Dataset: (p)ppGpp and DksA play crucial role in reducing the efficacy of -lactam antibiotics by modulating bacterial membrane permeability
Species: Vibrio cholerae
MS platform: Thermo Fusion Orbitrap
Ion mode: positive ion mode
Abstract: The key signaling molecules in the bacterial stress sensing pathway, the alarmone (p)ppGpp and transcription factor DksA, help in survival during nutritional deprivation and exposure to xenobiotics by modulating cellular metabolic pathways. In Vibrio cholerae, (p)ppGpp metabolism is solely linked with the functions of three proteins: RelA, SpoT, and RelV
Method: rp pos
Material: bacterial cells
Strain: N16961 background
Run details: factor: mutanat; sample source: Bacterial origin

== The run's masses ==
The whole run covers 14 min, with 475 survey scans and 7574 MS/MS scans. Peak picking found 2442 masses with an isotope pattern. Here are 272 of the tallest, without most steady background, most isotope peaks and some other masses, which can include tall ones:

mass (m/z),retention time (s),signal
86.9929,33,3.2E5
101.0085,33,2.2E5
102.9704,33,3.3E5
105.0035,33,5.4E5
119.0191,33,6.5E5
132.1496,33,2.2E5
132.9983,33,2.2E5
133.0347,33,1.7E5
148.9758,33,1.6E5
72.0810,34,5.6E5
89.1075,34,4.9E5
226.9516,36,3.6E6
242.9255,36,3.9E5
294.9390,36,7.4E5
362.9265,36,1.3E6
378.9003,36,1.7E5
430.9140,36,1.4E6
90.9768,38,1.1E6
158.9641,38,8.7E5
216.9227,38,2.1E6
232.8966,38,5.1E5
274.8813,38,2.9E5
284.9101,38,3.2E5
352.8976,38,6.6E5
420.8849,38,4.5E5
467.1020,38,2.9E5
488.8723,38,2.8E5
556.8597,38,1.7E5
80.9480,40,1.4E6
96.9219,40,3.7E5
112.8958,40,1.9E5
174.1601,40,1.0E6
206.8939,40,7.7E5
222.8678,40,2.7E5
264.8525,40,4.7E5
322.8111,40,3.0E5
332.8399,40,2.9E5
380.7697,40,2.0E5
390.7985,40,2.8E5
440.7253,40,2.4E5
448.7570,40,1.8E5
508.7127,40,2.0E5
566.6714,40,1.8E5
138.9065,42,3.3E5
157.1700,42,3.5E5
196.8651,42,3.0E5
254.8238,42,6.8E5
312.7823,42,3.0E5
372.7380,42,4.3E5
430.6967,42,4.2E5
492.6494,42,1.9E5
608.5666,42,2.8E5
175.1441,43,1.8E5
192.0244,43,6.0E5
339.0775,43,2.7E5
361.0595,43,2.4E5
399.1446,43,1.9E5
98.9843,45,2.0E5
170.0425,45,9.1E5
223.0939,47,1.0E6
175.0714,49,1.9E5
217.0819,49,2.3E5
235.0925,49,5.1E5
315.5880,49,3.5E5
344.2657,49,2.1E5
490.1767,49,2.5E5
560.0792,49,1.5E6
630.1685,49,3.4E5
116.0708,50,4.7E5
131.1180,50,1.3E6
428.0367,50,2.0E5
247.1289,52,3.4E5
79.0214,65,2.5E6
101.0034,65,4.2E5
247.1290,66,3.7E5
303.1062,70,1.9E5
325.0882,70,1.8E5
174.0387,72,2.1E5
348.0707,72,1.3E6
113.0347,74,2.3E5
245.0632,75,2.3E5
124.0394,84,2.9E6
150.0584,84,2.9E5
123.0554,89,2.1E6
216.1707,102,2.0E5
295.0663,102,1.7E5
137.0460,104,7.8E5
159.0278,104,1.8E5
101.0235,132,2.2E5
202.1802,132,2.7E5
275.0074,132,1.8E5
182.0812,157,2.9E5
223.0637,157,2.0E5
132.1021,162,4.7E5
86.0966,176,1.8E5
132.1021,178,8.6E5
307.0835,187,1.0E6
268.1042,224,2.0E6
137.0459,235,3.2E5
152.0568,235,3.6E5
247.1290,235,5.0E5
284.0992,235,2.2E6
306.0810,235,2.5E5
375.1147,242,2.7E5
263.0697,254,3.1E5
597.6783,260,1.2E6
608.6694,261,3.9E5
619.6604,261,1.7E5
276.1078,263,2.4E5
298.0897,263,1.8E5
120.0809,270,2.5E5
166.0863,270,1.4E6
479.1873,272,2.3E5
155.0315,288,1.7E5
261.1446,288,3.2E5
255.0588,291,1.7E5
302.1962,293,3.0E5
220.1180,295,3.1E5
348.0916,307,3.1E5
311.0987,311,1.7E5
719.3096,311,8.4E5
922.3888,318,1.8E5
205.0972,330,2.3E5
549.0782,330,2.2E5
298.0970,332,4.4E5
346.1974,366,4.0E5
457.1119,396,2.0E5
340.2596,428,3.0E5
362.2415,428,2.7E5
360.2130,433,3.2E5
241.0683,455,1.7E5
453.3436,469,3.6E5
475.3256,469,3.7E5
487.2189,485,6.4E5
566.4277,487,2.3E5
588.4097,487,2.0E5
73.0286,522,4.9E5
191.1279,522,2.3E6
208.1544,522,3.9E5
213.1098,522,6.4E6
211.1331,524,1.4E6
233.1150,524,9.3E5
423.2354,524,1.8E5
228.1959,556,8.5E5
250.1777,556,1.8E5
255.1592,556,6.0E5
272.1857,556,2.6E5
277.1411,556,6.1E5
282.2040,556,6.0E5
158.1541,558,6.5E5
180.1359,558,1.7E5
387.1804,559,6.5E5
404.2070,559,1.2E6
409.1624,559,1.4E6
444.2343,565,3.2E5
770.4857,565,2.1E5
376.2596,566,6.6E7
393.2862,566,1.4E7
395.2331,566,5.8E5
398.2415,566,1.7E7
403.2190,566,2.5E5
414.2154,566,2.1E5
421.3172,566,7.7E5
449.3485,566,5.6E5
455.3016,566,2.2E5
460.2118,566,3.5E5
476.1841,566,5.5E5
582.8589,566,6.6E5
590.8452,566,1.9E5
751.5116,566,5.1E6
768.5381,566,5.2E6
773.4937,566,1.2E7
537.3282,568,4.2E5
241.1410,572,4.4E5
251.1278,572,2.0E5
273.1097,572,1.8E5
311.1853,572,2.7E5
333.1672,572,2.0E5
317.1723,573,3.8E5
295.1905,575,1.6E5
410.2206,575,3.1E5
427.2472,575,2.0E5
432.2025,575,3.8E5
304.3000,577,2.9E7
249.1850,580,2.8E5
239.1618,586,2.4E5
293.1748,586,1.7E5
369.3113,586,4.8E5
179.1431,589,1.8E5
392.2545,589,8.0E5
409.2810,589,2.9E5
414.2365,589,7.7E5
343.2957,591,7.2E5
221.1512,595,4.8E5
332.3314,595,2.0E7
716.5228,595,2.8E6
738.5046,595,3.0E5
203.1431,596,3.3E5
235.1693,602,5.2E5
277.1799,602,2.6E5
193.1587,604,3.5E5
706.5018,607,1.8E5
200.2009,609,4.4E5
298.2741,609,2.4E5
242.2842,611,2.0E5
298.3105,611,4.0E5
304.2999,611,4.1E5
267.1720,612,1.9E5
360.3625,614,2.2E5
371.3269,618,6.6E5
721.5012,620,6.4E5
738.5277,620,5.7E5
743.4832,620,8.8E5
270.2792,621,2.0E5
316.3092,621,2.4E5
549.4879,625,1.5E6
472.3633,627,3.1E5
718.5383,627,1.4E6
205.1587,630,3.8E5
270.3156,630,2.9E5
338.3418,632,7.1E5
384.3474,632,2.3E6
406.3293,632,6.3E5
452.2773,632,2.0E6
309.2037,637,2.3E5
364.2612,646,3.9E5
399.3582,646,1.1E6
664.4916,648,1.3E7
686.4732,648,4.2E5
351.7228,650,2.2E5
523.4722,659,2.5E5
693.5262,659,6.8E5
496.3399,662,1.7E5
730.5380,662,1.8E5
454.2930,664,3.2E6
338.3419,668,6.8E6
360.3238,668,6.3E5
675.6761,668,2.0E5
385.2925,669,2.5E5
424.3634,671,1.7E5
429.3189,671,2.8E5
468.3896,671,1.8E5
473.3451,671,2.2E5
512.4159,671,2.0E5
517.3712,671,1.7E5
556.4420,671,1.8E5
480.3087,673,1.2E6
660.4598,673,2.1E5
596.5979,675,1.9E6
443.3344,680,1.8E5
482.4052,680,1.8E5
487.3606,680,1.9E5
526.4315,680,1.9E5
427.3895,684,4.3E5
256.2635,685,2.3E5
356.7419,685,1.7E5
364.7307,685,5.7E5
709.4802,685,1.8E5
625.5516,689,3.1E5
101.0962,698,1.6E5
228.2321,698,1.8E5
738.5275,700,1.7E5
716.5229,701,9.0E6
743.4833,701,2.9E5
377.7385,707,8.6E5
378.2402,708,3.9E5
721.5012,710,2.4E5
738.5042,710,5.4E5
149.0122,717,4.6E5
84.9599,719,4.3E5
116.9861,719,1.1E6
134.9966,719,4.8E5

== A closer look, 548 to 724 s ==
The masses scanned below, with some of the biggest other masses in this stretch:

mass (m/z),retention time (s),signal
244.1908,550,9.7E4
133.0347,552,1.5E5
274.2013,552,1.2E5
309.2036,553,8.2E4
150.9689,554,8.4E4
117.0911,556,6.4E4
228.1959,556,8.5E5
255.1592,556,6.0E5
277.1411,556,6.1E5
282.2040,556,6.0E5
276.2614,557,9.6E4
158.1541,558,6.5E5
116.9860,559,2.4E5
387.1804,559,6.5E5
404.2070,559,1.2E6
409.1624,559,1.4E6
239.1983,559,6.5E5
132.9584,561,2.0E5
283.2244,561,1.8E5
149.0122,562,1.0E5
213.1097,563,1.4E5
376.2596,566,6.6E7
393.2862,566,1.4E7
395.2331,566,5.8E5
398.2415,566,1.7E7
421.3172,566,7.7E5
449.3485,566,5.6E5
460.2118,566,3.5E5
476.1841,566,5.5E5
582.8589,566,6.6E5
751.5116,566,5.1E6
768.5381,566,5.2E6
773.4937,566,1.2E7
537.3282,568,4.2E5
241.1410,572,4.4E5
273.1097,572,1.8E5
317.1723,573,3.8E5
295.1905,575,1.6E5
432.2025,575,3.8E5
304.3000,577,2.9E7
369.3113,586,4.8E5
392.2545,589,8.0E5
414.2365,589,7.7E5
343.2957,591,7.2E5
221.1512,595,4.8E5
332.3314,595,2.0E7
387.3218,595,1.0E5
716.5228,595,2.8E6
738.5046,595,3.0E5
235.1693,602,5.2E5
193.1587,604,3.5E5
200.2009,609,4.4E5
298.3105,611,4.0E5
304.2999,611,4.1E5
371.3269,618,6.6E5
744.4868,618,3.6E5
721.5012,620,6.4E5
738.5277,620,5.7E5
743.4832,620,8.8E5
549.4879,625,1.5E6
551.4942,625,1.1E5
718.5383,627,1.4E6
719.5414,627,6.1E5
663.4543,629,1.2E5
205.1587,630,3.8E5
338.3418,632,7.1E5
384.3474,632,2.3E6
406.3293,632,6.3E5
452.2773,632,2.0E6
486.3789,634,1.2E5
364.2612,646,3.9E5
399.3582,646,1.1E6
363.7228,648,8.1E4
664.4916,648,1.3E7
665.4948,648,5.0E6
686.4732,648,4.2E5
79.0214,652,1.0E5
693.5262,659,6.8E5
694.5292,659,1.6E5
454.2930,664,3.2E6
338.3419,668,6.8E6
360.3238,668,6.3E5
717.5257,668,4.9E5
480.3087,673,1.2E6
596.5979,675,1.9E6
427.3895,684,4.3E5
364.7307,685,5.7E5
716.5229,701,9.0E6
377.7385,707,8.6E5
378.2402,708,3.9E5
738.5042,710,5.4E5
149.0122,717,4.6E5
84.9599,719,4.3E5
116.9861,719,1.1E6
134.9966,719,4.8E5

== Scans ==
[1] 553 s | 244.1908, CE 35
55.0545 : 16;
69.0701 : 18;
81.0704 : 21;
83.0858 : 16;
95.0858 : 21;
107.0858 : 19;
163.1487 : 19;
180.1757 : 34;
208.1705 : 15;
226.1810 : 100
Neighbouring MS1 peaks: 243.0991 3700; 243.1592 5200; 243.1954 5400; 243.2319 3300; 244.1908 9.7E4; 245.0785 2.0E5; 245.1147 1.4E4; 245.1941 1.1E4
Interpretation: C13H26NO3+; most likely C13H25NO3 as [M+H]+. No structure assigned. Likely class: Fatty Acyls.
Assigned peaks:
- 55.0545 C4H7+
- 69.0701 C5H9+
- 81.0704 C6H9+
- 83.0858 C6H11+
- 95.0858 C7H11+
- 107.0858 C8H11+
- 163.1487 C12H19+
- 180.1757 C12H22N+ (loss of CH2O2 + H2O)
- 208.1705 C13H22NO+ (loss of 2 H2O)
- 226.1810 C13H24NO2+ (loss of H2O)
Structure candidates for C13H25NO3 [M+H]+, most likely first:
- 13-amino-13-oxotridecanoic acid, NC(=O)CCCCCCCCCCCC(=O)O (in silico): 0.21
- something else: 0.79

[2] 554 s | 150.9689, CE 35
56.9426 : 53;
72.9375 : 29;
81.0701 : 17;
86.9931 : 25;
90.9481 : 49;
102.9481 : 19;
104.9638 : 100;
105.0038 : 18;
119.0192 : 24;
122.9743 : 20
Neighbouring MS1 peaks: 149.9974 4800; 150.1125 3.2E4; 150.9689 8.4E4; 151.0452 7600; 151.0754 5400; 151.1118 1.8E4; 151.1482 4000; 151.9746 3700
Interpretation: Likely iron adduct ion: FeC2H7O4+.

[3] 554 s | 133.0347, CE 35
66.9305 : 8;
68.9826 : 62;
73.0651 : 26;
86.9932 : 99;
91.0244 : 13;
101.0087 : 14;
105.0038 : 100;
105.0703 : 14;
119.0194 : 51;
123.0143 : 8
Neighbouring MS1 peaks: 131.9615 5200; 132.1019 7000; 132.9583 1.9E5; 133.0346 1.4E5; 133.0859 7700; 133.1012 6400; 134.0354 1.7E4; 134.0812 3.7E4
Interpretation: Likely magnesium adduct ion: MgC3H9O4+. The spectrum may be mixed.

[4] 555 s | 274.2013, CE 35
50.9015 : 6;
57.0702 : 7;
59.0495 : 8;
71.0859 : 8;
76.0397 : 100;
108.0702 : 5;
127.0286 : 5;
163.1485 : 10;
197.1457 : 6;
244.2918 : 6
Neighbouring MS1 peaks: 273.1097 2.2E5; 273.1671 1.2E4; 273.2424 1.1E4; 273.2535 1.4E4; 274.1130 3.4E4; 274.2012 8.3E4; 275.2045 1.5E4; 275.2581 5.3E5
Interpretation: C14H28NO4+; most likely C14H27NO4 as [M+H]+. No structure assigned. Likely class: Carboxylic acids and derivatives.
Assigned peaks:
- 57.0702 C4H9+
- 59.0495 C3H7O+
- 71.0859 C5H11+
- 76.0397 C2H6NO2+
- 163.1485 C12H19+

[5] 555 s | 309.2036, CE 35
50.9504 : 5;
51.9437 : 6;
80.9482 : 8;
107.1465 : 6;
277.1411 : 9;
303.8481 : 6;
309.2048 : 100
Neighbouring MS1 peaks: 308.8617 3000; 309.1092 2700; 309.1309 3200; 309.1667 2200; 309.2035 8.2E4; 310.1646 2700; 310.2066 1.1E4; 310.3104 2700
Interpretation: Ion formula probably C16H30NaO4+. A better scan would help confirm this.

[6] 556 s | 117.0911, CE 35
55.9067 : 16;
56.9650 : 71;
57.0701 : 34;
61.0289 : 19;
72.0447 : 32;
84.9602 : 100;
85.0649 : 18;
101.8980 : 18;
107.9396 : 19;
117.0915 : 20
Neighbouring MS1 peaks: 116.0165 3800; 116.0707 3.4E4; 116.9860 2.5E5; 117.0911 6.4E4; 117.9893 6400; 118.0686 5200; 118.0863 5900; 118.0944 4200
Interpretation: Ion formula probably C6H13O2+. A better scan would help confirm this. Much of the strong signal is not assigned to this ion. The spectrum may be mixed.

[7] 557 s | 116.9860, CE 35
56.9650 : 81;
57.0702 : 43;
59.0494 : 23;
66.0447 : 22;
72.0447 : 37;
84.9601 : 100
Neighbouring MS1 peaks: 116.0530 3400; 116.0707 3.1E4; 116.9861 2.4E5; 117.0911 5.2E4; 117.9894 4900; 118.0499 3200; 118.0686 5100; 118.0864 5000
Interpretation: Likely inorganic or metal-containing ion. A better scan would help confirm this.

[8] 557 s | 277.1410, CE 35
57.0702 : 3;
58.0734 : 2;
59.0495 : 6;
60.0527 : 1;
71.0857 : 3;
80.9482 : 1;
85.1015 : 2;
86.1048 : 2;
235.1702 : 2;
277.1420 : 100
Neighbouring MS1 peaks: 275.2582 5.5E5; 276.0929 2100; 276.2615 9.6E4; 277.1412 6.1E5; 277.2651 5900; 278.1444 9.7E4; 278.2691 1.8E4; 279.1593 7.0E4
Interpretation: Composition C14H22NaO4+; not identified further. This ion alone may not settle the call.
Assigned peaks:
- 57.0702 C4H9+
- 59.0495 C3H7O+
- 71.0857 C5H11+
- 85.1015 C6H13+
- 277.1420 C14H22NaO4+ precursor

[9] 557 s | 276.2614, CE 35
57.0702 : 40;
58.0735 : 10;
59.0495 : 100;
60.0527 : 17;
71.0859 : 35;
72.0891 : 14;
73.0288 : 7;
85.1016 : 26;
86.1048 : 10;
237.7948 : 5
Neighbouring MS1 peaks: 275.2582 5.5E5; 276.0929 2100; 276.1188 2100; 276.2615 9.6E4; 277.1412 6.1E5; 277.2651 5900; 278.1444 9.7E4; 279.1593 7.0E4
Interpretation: C16H35O3+; most likely C16H34O3 as [M+H]+. No structure assigned. The selected precursor is its M+1 isotope peak.

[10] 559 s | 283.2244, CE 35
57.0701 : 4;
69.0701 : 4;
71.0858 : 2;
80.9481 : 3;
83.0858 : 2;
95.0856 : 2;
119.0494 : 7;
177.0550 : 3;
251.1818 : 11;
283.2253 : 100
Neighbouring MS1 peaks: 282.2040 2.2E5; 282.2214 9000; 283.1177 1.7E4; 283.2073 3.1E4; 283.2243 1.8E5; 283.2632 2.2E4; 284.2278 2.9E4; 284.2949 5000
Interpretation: Composition C15H32NaO3+; not identified further. This ion alone may not settle the call.

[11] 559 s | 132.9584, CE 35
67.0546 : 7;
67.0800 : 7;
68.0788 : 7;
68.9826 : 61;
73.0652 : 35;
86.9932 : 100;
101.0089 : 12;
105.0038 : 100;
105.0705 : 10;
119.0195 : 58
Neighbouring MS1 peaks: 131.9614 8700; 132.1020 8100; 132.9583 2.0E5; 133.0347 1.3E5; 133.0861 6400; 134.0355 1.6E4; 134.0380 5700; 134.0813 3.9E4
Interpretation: No confident formula. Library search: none.

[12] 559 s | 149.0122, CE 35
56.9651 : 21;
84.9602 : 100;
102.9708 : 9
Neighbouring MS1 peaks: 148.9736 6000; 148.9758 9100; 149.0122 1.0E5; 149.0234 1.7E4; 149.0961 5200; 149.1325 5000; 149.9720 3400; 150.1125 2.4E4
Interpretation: Likely calcium adduct ion: CaC3H9O4+.

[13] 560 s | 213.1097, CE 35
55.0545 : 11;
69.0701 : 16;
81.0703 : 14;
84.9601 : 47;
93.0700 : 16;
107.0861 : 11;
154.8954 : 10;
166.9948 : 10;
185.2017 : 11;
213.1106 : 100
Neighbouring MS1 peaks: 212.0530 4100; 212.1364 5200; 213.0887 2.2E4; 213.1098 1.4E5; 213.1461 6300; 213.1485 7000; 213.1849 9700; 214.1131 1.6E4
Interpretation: Composition C9H18NaO4+; not identified further. This ion alone may not settle the call.

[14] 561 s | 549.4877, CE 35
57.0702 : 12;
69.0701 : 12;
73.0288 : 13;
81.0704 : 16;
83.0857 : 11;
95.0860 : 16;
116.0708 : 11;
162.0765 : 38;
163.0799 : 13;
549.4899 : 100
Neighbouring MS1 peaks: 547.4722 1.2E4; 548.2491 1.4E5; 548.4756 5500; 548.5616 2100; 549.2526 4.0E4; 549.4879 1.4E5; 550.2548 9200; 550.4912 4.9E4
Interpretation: Composition C35H65O4+; not identified further. Likely class: Glycerolipids. A better scan would help confirm this.
Assigned peaks:
- 57.0702 C4H9+
- 69.0701 C5H9+
- 73.0288 C3H5O2+
- 81.0704 C6H9+
- 83.0857 C6H11+
- 95.0860 C7H11+
- 549.4899 C35H65O4+ precursor

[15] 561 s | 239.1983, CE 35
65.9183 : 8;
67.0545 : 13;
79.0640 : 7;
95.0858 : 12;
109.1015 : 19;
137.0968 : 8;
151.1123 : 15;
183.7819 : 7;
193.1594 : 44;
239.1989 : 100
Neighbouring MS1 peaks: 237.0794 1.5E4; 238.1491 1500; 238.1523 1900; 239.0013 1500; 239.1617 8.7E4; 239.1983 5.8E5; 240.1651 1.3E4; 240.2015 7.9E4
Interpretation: No confident formula. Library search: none.

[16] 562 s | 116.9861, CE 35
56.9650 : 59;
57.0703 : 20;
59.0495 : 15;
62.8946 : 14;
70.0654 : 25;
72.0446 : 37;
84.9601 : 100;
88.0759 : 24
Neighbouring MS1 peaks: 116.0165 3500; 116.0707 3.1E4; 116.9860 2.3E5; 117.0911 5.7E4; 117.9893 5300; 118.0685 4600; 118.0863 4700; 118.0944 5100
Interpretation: Likely inorganic or metal-containing ion. A better scan would help confirm this.

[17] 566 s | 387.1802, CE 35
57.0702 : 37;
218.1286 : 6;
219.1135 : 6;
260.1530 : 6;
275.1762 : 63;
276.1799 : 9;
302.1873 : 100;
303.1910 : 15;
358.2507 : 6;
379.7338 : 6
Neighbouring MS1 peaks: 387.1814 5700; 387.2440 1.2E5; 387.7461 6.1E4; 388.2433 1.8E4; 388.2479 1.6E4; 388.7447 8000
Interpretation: Composition C22H27O6+; not identified further. A better scan would help confirm this. The spectrum may be mixed.

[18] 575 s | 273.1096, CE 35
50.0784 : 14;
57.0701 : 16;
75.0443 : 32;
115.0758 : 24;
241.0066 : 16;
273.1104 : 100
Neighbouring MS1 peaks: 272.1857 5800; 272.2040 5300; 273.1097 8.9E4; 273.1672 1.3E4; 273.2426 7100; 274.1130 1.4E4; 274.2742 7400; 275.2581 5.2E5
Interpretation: C14H18NaO4+; most likely C14H18O4 as [M+Na]+. No structure assigned. This ion alone may not settle the call.
Assigned peaks:
- 57.0701 C4H9+
- 75.0443 C3H7O2+
- 115.0758 C6H11O2+
- 273.1104 C14H18NaO4+ precursor

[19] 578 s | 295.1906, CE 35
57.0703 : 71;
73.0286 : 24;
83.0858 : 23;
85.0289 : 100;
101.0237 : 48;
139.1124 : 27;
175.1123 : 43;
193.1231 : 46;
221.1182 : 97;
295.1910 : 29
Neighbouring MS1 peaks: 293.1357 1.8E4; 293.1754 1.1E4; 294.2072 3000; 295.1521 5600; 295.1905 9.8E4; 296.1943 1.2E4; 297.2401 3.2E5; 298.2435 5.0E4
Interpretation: C17H27O4+; most likely C17H26O4 as [M+H]+. No structure assigned.
Assigned peaks:
- 57.0703 C4H9+
- 73.0286 C3H5O2+
- 83.0858 C6H11+
- 85.0289 C4H5O2+
- 101.0237 C4H5O3+
- 139.1124 C9H15O+
- 175.1123 C12H15O+
- 193.1231 C12H17O2+
- 221.1182 C13H17O3+ (loss of C4H10O)
- 295.1910 C17H27O4+ precursor

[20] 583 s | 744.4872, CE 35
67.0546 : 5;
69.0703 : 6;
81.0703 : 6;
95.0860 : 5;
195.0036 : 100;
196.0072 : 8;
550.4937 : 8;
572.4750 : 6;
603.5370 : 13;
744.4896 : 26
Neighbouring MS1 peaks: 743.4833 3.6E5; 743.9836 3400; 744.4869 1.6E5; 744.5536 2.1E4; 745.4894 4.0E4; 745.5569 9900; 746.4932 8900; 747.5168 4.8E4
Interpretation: Ion formula probably C38H73NaO10P+.

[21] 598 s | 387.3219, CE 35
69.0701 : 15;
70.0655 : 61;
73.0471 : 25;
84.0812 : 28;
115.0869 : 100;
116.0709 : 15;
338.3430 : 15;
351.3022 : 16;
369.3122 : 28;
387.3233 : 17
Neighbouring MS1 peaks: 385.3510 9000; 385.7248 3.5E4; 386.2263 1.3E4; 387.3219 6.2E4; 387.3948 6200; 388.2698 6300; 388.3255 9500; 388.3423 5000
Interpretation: Composition C21H43N2O4+; not identified further.
Assigned peaks:
- 69.0701 C5H9+
- 70.0655 C4H8N+
- 84.0812 C5H10N+
- 115.0869 C5H11N2O+
- 116.0709 C5H10NO2+
- 351.3022 C21H39N2O2+ (loss of 2 H2O)
- 369.3122 C21H41N2O3+ (loss of H2O)
- 387.3233 C21H43N2O4+ precursor

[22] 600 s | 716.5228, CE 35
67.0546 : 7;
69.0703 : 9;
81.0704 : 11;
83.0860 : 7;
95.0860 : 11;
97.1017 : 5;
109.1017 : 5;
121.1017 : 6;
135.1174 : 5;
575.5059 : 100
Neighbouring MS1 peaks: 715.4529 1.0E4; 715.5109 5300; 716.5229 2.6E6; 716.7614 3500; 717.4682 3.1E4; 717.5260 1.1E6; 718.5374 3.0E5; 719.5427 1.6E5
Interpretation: Level 3: PE 34:2 | C39H74NO8P | [M+H]+.
Assigned peaks:
- 67.0546 C5H7+
- 69.0703 C5H9+
- 81.0704 C6H9+
- 83.0860 C6H11+
- 95.0860 C7H11+
- 97.1017 C7H13+
- 109.1017 C8H13+
- 121.1017 C9H13+
- 135.1174 C10H15+
- 575.5059 C37H67O4+

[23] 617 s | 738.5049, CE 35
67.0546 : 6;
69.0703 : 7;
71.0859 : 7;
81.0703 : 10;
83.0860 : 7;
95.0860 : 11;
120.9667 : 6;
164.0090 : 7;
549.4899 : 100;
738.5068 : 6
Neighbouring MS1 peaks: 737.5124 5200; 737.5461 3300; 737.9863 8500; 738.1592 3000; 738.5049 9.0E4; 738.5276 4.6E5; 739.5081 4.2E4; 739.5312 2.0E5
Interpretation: This mass peaks at the same time as that of scan 22, and the two masses fit one molecule, C39H74NO8P, as [M+H]+ there and [M+Na]+ here. That would make the ion C39H74NNaO8P+.
Assigned peaks:
- 67.0546 C5H7+
- 69.0703 C5H9+
- 71.0859 C5H11+
- 81.0703 C6H9+
- 83.0860 C6H11+
- 95.0860 C7H11+
- 164.0090 C2H8NNaO4P+
- 738.5068 C39H74NNaO8P+ precursor

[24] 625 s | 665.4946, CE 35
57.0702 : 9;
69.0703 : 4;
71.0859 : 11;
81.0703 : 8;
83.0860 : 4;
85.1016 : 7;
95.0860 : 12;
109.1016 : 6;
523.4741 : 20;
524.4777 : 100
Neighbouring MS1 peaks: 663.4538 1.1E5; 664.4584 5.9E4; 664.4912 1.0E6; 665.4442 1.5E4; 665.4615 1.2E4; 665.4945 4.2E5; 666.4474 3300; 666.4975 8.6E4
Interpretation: Composition C35H71NO8P+; not identified further. The selected precursor is its M+1 isotope peak.

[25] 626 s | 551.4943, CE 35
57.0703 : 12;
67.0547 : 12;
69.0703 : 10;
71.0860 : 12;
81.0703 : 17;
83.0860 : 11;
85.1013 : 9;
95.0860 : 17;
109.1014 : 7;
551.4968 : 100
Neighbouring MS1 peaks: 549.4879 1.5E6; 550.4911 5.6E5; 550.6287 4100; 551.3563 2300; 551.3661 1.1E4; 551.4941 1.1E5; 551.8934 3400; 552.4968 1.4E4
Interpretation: Fragments with one fitting formula: 109.1014 C8H13+, 95.0860 C7H11+, 85.1013 C6H13+, 83.0860 C6H11+, 81.0703 C6H9+, 71.0860 C5H11+, 69.0703 C5H9+, 67.0547 C5H7+, 57.0703 C4H9+. Candidate ion formulas, none certain: C37H63N2O+ 0.50. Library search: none.

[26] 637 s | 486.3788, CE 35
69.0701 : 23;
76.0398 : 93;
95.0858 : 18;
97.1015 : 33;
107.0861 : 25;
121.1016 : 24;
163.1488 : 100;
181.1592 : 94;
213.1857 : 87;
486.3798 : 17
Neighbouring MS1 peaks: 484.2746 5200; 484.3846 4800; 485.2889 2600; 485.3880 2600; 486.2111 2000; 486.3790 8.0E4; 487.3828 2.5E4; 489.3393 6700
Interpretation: Candidate ion formulas, none certain: C27H52NO6+ 0.89. Under C27H52NO6+: fragments: 213.1857 C13H25O2+, 181.1592 C12H21O+, 163.1488 C12H19+, 121.1016 C9H13+, 107.0861 C8H11+, 97.1015 C7H13+, 95.0858 C7H11+, 69.0701 C5H9+. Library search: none.

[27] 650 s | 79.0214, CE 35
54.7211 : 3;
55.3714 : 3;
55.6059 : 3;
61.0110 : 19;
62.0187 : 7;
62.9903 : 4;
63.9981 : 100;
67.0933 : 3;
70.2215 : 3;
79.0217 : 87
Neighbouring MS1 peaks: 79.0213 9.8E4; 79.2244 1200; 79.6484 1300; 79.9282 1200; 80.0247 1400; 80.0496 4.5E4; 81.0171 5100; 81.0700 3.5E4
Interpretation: [M+H]+ of C2H6OS, probably Dimethyl sulfoxide, C[S+](C)[O-]. A better scan would help confirm this.
Assigned peaks:
- 61.0110 C2H5S+ (loss of H2O)
- 62.9903 CH3OS+ (loss of CH4)
- 79.0217 C2H7OS+ precursor
Structure candidates for C2H6OS [M+H]+, most likely first:
- Dimethyl sulfoxide, C[S+](C)[O-]: 0.84
- something else: 0.16

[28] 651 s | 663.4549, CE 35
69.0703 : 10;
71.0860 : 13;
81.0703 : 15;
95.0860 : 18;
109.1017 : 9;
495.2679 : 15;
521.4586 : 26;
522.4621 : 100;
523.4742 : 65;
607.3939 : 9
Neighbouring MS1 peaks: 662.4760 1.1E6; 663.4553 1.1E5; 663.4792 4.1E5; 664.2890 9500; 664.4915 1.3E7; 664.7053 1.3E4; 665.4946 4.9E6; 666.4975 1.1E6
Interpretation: Ion formula probably C42H64O4P+. A better scan would help confirm this. The spectrum may be mixed.

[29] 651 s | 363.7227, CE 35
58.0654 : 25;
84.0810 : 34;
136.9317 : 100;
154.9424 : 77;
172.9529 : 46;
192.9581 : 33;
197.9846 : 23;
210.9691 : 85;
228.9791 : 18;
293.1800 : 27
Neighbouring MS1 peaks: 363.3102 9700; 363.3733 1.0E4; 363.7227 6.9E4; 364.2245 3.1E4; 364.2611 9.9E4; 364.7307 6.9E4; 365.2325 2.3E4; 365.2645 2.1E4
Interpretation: Likely multiply charged ion. This ion alone may not settle the call. The spectrum may be mixed.

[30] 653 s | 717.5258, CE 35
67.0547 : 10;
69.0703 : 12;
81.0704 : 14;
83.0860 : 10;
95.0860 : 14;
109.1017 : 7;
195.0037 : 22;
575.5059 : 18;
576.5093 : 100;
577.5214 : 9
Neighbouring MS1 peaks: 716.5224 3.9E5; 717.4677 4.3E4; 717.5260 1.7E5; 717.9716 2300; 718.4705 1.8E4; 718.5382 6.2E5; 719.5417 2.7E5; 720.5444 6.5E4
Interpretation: Composition C39H75NO8P+; not identified further. The selected precursor is its M+1 isotope peak.

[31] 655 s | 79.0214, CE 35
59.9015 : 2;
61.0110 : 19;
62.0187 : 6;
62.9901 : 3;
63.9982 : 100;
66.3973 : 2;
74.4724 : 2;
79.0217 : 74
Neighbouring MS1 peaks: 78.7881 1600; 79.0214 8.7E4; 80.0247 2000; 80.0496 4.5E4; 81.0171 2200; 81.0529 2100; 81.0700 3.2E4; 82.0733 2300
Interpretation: Dimethyl sulfoxide, C[S+](C)[O-]; C2H6OS, [M+H]+. No standard was run.
Assigned peaks:
- 61.0110 C2H5S+ (loss of H2O)
- 79.0217 C2H7OS+ precursor
Structure candidates for C2H6OS [M+H]+, most likely first:
- Dimethyl sulfoxide, C[S+](C)[O-]: 0.90
- something else: 0.10

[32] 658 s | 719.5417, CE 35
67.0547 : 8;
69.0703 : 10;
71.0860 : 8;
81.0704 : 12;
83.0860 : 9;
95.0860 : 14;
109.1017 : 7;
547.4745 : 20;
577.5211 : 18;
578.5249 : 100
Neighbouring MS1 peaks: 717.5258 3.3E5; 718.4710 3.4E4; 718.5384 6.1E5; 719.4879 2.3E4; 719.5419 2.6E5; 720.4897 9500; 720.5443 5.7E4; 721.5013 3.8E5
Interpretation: Composition C39H77NO8P+; not identified further. The selected precursor is its M+1 isotope peak.

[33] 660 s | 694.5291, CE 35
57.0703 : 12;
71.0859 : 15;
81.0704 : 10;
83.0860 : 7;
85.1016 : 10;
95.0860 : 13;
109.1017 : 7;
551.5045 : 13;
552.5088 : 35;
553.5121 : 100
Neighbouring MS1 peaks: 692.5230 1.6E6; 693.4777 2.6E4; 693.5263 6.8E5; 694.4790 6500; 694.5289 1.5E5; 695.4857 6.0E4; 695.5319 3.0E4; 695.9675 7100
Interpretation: Mass differences fit C2H8NO4P to 553.5121. Fragments with one fitting formula: 109.1017 C8H13+, 95.0860 C7H11+, 85.1016 C6H13+, 83.0860 C6H11+, 81.0704 C6H9+, 71.0859 C5H11+, 57.0703 C4H9+. No confident formula. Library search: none.

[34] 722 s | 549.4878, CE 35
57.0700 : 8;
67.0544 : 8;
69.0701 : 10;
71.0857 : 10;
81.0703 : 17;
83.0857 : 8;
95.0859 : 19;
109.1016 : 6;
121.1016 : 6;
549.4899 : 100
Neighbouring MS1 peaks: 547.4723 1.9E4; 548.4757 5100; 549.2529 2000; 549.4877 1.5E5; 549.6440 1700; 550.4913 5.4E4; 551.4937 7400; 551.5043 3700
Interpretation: Composition C35H65O4+; not identified further. Likely class: Glycerolipids.
Assigned peaks:
- 57.0700 C4H9+
- 67.0544 C5H7+
- 69.0701 C5H9+
- 71.0857 C5H11+
- 81.0703 C6H9+
- 83.0857 C6H11+
- 95.0859 C7H11+
- 109.1016 C8H13+
- 121.1016 C9H13+
- 549.4899 C35H65O4+ precursor

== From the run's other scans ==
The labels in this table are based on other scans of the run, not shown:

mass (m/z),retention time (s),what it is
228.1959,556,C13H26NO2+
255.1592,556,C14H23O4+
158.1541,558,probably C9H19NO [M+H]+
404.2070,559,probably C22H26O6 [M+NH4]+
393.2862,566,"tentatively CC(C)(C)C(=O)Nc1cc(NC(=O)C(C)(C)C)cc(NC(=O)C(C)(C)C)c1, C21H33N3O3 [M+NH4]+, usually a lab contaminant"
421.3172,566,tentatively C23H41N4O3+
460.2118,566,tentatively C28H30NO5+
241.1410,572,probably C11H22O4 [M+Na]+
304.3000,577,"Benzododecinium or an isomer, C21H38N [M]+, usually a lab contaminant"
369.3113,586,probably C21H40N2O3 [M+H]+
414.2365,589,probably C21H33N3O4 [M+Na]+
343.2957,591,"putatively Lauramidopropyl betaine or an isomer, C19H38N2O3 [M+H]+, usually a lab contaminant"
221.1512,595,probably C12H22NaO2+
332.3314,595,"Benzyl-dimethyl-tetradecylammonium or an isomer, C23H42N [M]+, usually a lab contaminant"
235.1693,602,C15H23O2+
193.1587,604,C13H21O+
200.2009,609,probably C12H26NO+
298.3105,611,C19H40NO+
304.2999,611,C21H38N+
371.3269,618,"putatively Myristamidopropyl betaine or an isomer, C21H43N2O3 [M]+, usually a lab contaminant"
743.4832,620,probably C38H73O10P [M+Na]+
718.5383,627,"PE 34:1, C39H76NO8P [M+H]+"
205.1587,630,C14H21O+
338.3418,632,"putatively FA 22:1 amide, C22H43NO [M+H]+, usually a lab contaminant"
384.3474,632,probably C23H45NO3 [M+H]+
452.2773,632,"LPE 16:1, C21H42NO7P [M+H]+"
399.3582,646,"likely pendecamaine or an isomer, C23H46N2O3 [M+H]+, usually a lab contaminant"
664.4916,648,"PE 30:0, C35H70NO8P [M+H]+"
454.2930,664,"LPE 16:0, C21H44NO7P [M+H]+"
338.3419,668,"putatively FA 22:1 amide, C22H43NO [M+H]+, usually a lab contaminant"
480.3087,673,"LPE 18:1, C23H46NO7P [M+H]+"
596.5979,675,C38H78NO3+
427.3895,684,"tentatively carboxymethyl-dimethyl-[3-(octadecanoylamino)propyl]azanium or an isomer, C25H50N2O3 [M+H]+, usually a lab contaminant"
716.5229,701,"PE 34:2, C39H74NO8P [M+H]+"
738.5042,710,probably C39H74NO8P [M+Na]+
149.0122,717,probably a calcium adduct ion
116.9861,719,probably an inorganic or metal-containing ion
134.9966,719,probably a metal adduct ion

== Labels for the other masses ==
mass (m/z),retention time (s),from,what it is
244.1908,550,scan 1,probably C13H25NO3 [M+H]+
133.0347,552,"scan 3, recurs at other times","probably a magnesium adduct ion (perhaps background, or a peak's tail)"
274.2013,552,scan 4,probably C14H27NO4 [M+H]+
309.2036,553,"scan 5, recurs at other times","tentatively C16H30NaO4+ (perhaps background, or a peak's tail)"
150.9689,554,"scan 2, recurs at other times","probably an iron adduct ion (perhaps background, or a peak's tail)"
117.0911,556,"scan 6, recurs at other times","tentatively C6H13O2+ (the spectrum may be mixed) (perhaps background, or a peak's tail)"
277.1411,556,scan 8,probably C14H22NaO4+
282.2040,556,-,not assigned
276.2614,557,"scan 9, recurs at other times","perhaps an isotope peak of C16H35O3+ (perhaps background, or a peak's tail)"
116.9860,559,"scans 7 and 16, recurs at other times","probably an inorganic or metal-containing ion (perhaps background, or a peak's tail)"
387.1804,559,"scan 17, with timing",probably [M+H]+ of the molecule that gives 404.2070 (C22H26O6)
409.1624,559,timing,probably [M+Na]+ of the molecule that gives 404.2070 (C22H26O6)
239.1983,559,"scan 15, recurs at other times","not assigned (perhaps background, or a peak's tail)"
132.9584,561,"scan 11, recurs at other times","not assigned (perhaps background, or a peak's tail)"
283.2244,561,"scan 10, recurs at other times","probably C15H32NaO3+ (perhaps background, or a peak's tail)"
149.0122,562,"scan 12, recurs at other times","probably a calcium adduct ion (perhaps background, or a peak's tail)"
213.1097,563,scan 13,probably C9H18NaO4+
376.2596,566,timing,"probably [M+H]+ of the molecule that gives 393.2862 (C21H33N3O3), usually a lab contaminant"
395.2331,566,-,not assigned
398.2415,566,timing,"probably [M+Na]+ of the molecule that gives 393.2862 (C21H33N3O3), usually a lab contaminant"
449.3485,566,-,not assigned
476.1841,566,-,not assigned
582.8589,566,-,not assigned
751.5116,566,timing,"probably [2M+H]+ of the molecule that gives 393.2862 (C21H33N3O3), usually a lab contaminant"
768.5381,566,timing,"probably [2M+NH4]+ of the molecule that gives 393.2862 (C21H33N3O3), usually a lab contaminant"
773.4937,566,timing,"probably [2M+Na]+ of the molecule that gives 393.2862 (C21H33N3O3), usually a lab contaminant"
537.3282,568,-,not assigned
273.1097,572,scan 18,probably C14H18O4 [M+Na]+
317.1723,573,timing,probably [M+Na]+ of the molecule that gives 295.1905 (C17H26O4)
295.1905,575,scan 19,probably C17H26O4 [M+H]+
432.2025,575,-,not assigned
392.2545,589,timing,probably [M+H]+ of the molecule that gives 414.2365 (C21H33N3O4)
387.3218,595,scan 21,C21H43N2O4+
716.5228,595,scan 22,"PE 34:2, C39H74NO8P [M+H]+"
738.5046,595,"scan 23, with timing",probably [M+Na]+ of the molecule that gives 716.5228 (PE 34:2)
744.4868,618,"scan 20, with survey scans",probably an isotope peak of 743.4832
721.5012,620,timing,probably [M+H]+ of the molecule that gives 743.4832 (C38H73O10P)
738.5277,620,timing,probably [M+NH4]+ of the molecule that gives 743.4832 (C38H73O10P)
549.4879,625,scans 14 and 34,probably C35H65O4+
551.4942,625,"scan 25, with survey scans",probably an isotope peak of 549.4879
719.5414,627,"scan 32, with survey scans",probably an isotope peak of 718.5383
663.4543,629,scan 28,tentatively C42H64O4P+ (the spectrum may be mixed)
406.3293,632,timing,probably [M+Na]+ of the molecule that gives 384.3474 (C23H45NO3)
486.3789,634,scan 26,not assigned
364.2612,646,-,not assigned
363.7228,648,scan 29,probably a multiply charged ion
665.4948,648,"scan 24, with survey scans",probably an isotope peak of 664.4916
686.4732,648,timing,probably [M+Na]+ of the molecule that gives 664.4916 (PE 30:0)
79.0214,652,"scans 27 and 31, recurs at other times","likely Dimethyl sulfoxide, C2H6OS [M+H]+, usually a lab contaminant (perhaps background, or a peak's tail)"
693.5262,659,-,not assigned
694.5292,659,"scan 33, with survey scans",probably an isotope peak of 693.5262
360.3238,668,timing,"probably [M+Na]+ of the molecule that gives 338.3419 (putatively FA 22:1 amide), usually a lab contaminant"
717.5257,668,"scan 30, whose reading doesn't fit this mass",not assigned
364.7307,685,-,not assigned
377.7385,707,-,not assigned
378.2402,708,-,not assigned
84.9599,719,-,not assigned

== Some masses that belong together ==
- At 559 s, 3 masses probably come from one molecule, C22H26O6: 404.2070 [M+NH4]+, 387.1804 [M+H]+ and 409.1624 [M+Na]+.
- At 566 s, 6 masses probably come from one molecule, tentatively CC(C)(C)C(=O)Nc1cc(NC(=O)C(C)(C)C)cc(NC(=O)C(C)(C)C)c1 (C21H33N3O3), usually a lab contaminant: 393.2862 [M+NH4]+, 376.2596 [M+H]+, 398.2415 [M+Na]+, 751.5116 [2M+H]+, 773.4937 [2M+Na]+ and 768.5381 [2M+NH4]+.
- At 575 s, 2 masses probably come from one molecule, C17H26O4: 295.1905 [M+H]+ and 317.1723 [M+Na]+.
- At 589 s, 2 masses probably come from one molecule, C21H33N3O4: 414.2365 [M+Na]+ and 392.2545 [M+H]+.
- At 595 s, 2 masses probably come from one molecule, PE 34:2 (C39H74NO8P): 716.5228 [M+H]+ and 738.5046 [M+Na]+.
- At 620 s, 3 masses probably come from one molecule, C38H73O10P: 743.4832 [M+Na]+, 721.5012 [M+H]+ and 738.5277 [M+NH4]+.
- At 632 s, 2 masses probably come from one molecule, C23H45NO3: 384.3474 [M+H]+ and 406.3293 [M+Na]+.
- At 648 s, 2 masses probably come from one molecule, PE 30:0 (C35H70NO8P): 664.4916 [M+H]+ and 686.4732 [M+Na]+.
- At 668 s, 2 masses probably come from one molecule, putatively FA 22:1 amide (C22H43NO), usually a lab contaminant: 338.3419 [M+H]+ and 360.3238 [M+Na]+.